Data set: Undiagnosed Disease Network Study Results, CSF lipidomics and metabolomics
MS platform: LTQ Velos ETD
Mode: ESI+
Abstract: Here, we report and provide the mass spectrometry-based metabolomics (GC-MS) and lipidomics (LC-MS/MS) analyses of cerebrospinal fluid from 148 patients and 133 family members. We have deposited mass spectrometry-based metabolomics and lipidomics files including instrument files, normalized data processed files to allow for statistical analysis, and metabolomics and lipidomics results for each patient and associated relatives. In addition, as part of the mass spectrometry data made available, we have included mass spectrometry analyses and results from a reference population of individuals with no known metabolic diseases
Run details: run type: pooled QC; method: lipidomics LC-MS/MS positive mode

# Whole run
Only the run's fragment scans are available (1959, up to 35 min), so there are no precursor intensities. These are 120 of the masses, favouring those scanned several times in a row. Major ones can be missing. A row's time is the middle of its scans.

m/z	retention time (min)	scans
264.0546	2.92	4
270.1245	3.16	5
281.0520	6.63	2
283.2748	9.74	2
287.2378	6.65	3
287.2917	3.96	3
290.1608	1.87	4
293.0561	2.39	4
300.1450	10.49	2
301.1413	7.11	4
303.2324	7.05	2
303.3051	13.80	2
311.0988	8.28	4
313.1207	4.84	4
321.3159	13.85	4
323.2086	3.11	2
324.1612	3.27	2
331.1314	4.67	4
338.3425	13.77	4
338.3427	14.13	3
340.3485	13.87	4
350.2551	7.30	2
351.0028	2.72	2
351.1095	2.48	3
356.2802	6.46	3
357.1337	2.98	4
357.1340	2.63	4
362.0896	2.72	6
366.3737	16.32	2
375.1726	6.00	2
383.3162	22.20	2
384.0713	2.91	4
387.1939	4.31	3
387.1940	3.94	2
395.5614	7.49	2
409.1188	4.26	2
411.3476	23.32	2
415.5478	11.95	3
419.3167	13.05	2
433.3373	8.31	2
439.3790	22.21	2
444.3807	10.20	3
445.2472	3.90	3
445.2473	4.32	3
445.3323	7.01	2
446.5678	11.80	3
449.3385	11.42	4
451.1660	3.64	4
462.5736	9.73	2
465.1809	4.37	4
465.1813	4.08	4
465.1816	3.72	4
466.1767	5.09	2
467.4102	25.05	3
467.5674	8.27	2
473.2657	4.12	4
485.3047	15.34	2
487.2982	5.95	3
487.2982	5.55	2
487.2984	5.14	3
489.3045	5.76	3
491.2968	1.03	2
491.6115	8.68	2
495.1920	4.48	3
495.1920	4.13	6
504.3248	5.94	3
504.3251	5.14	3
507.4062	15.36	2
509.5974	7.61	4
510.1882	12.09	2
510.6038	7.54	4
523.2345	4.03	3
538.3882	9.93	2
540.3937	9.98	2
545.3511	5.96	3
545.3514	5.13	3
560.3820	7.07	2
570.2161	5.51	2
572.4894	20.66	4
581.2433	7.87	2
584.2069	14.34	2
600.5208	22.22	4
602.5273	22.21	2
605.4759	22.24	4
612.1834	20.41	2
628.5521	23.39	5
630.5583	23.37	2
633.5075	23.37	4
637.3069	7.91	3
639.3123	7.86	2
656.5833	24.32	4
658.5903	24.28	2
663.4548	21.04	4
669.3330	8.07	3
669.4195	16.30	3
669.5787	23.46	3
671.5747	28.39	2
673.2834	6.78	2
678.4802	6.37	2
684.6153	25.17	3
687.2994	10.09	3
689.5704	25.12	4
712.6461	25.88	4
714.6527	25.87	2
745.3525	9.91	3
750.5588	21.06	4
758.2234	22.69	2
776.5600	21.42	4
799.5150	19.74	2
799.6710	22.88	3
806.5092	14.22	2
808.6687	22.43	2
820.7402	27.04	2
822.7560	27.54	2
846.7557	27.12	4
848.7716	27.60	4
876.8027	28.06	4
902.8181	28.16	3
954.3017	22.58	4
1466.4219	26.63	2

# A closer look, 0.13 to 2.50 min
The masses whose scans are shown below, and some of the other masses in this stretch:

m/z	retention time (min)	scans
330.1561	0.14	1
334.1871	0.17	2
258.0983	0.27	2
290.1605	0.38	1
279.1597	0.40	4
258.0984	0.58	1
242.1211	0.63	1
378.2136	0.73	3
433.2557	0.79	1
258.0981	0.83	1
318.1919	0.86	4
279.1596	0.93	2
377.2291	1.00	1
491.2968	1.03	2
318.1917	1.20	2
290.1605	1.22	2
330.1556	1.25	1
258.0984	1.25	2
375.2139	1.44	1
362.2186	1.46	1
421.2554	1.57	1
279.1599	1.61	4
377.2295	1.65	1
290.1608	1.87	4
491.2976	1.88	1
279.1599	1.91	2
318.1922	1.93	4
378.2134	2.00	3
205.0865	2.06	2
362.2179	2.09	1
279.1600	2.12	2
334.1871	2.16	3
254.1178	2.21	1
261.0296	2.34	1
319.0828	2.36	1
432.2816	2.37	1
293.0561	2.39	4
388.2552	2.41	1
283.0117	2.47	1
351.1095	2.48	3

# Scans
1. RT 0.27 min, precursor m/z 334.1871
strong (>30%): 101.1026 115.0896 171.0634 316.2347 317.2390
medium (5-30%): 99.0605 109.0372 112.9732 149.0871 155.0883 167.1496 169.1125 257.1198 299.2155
Unassigned.

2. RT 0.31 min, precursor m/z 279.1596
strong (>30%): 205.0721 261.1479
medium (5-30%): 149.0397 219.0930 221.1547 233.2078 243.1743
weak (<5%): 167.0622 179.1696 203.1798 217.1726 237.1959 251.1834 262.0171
Ion formula probably C16H23O4+. Much of the strong signal is not assigned to this ion.

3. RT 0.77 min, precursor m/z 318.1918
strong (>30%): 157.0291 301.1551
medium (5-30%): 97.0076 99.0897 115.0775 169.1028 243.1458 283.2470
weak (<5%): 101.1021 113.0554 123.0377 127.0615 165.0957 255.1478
Ion formula C15H28NO6+; adduct and structure open. A better scan would help confirm this. Much of the strong signal is not assigned to this ion.

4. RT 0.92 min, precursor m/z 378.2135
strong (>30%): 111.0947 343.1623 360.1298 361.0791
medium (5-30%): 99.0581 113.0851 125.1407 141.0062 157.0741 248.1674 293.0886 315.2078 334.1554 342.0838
Ion formula C17H32NO8+; adduct and structure open. A better scan would help confirm this. Much of the strong signal is not assigned to this ion.

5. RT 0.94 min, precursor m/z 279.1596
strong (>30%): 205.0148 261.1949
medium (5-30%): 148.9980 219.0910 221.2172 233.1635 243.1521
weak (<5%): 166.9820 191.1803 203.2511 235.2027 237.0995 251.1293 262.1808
Ion formula probably C16H23O4+. Much of the strong signal is not assigned to this ion.

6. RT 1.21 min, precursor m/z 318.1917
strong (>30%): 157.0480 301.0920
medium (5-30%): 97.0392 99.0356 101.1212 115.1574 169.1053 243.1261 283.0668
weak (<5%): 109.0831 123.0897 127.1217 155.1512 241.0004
Ion formula C15H28NO6+; adduct and structure open. A better scan would help confirm this. Much of the strong signal is not assigned to this ion.

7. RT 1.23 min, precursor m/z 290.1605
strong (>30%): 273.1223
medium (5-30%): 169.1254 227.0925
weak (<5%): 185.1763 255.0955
Ion formula C13H24NO6+; adduct and structure open. A better scan would help confirm this.

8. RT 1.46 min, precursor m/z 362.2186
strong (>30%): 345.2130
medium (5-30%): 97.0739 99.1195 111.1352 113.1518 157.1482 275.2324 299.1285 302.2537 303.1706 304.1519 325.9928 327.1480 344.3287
Ion formula probably C17H32NO7+. A better scan would help confirm this.

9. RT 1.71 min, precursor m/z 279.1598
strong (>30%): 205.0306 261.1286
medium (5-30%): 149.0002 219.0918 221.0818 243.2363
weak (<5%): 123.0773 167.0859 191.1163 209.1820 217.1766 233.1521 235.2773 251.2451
Ion formula C16H23O4+; adduct and structure open. A better scan would help confirm this. Much of the strong signal is not assigned to this ion.

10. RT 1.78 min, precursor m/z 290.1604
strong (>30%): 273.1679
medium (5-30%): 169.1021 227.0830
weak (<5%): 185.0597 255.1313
Ion formula C13H24NO6+; adduct and structure open. A better scan would help confirm this. Much of the strong signal is not assigned to this ion.

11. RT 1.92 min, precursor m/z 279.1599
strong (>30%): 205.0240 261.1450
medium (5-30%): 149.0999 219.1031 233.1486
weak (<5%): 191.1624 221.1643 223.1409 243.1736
Ion formula C16H23O4+; adduct and structure open. A better scan would help confirm this. Much of the strong signal is not assigned to this ion.

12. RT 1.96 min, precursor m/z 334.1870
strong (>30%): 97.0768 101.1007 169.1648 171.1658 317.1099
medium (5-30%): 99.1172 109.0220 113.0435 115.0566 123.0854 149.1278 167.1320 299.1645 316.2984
By mass alone: 99.1172 C7H15+, 97.0768 C5H9N2+.

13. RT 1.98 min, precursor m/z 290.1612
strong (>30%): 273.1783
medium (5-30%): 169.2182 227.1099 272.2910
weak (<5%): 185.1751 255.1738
Ion formula C13H24NO6+; adduct and structure open. A better scan would help confirm this. Much of the strong signal is not assigned to this ion.

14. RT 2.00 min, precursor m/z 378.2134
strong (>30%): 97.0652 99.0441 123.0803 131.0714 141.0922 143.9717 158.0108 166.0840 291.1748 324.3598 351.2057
C17H32NO8+; most likely C17H28O8 as [M+NH4]+. No structure assigned. A better scan would help confirm this. Estimated probability 0.70.
Peak assignments: 141.0922 C8H13O2+; 131.0714 C6H11O3+; 123.0803 C8H11O+; 99.0441 C5H7O2+; 97.0652 C6H9O+

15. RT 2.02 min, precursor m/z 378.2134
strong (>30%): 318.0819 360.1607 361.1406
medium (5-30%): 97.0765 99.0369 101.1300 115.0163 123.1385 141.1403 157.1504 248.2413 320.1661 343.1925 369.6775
By mass alone: 97.0765 C5H9N2+.

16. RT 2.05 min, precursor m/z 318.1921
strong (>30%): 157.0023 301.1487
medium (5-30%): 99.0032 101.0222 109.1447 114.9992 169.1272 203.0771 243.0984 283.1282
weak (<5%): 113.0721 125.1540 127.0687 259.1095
Ion formula C15H28NO6+; adduct and structure open. A better scan would help confirm this. Much of the strong signal is not assigned to this ion.

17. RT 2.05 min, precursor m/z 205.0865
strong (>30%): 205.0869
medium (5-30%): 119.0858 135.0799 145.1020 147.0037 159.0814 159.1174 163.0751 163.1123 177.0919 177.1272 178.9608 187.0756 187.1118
Ion formula probably C12H13O3+. A better scan would help confirm this.

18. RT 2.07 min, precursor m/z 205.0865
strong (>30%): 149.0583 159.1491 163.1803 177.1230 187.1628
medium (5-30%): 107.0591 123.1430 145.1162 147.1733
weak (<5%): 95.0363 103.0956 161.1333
Ion formula probably C12H13O3+. A better scan would help confirm this. Much of the strong signal is not assigned to this ion.

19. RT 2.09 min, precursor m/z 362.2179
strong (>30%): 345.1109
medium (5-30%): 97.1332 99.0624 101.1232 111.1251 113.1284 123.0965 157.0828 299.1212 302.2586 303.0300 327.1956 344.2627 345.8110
Ion formula C17H32NO7+; adduct and structure open. A better scan would help confirm this. Much of the strong signal is not assigned to this ion.

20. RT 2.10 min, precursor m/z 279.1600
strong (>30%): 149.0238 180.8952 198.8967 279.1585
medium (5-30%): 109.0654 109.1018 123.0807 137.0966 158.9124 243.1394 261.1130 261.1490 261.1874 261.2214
C16H23O4+; most likely C16H22O4 as [M+H]+. No structure assigned.

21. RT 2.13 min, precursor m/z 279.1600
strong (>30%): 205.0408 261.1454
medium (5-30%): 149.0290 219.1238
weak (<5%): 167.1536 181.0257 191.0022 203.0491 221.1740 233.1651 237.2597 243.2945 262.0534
Ion formula probably C16H23O4+. A better scan would help confirm this. Much of the strong signal is not assigned to this ion.

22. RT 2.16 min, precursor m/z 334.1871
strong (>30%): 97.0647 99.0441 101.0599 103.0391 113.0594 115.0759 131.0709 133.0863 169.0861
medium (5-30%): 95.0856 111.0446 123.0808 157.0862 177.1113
Ion formula probably C15H28NO7+. The call may need more than this one scan. Estimated probability 0.80.
Peak assignments: 169.0861 C9H13O3+; 157.0862 C8H13O3+; 133.0863 C6H13O3+; 131.0709 C6H11O3+; 123.0808 C8H11O+; 115.0759 C6H11O2+; 113.0594 C6H9O2+; 111.0446 C6H7O2+; 103.0391 C4H7O3+; 101.0599 C5H9O2+; 99.0441 C5H7O2+; 97.0647 C6H9O+; 95.0856 C7H11+

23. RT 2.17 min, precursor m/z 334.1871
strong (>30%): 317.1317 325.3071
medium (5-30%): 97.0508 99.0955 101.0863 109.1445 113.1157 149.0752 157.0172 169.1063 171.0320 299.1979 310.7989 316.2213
By mass alone: 97.0508 C3H5N4+.

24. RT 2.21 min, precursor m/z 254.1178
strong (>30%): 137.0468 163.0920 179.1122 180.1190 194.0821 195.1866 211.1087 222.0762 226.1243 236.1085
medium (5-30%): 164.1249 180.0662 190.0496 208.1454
Ion formula probably C16H16NO2+.

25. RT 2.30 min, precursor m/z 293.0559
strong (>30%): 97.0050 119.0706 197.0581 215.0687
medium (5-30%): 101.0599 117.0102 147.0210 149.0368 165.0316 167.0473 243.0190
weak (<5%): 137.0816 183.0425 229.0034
By mass alone: 119.0706 C5H11O3+, 101.0599 C5H9O2+. Tentative formulas, best first: C7H19O8P2+ 0.22; C12H15NaO5P+ 0.10.

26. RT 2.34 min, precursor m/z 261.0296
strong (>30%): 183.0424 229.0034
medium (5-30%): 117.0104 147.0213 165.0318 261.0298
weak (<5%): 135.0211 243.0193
Reads as metal adduct ion. Estimated probability 0.72.

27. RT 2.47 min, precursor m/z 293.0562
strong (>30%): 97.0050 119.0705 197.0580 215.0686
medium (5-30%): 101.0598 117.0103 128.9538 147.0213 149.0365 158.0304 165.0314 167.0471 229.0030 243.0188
By mass alone: 101.0598 C5H9O2+.

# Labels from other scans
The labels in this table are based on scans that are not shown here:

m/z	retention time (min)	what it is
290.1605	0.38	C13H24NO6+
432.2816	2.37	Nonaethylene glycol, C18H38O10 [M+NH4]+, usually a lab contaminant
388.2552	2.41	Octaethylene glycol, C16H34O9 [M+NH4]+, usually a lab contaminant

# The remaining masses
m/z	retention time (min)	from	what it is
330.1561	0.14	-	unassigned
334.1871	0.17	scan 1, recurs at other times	unassigned (perhaps background, or a peak's tail)
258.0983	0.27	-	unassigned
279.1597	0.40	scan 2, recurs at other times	tentatively C16H23O4+ (the spectrum may be mixed) (perhaps background, or a peak's tail)
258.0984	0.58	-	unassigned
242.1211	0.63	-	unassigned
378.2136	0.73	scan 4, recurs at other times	probably C17H32NO8+ (the spectrum may be mixed) (perhaps background, or a peak's tail)
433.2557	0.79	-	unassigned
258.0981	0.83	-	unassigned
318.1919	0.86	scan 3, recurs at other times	probably C15H28NO6+ (the spectrum may be mixed) (perhaps background, or a peak's tail)
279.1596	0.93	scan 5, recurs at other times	tentatively C16H23O4+ (the spectrum may be mixed) (perhaps background, or a peak's tail)
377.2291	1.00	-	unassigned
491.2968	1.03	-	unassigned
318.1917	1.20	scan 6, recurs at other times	probably C15H28NO6+ (the spectrum may be mixed) (perhaps background, or a peak's tail)
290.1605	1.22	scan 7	probably C13H24NO6+
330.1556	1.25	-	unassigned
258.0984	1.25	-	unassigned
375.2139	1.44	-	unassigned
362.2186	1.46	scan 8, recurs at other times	tentatively C17H32NO7+ (perhaps background, or a peak's tail)
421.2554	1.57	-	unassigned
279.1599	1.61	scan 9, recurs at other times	probably C16H23O4+ (the spectrum may be mixed) (perhaps background, or a peak's tail)
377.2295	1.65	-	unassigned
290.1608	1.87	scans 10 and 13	probably C13H24NO6+ (the spectrum may be mixed)
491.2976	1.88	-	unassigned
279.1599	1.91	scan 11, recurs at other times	probably C16H23O4+ (the spectrum may be mixed) (perhaps background, or a peak's tail)
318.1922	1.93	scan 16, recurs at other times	probably C15H28NO6+ (the spectrum may be mixed) (perhaps background, or a peak's tail)
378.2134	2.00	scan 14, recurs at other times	probably C17H28O8 [M+NH4]+ (perhaps background, or a peak's tail)
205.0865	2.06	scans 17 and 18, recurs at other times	tentatively C12H13O3+ (perhaps background, or a peak's tail)
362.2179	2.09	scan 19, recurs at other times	probably C17H32NO7+ (the spectrum may be mixed) (perhaps background, or a peak's tail)
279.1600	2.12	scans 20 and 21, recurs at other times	probably C16H22O4 [M+H]+ (perhaps background, or a peak's tail)
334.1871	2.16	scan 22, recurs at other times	tentatively C15H28NO7+ (perhaps background, or a peak's tail)
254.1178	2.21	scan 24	tentatively C16H16NO2+
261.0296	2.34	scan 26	probably a metal adduct ion
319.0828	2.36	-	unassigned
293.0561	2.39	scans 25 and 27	unassigned
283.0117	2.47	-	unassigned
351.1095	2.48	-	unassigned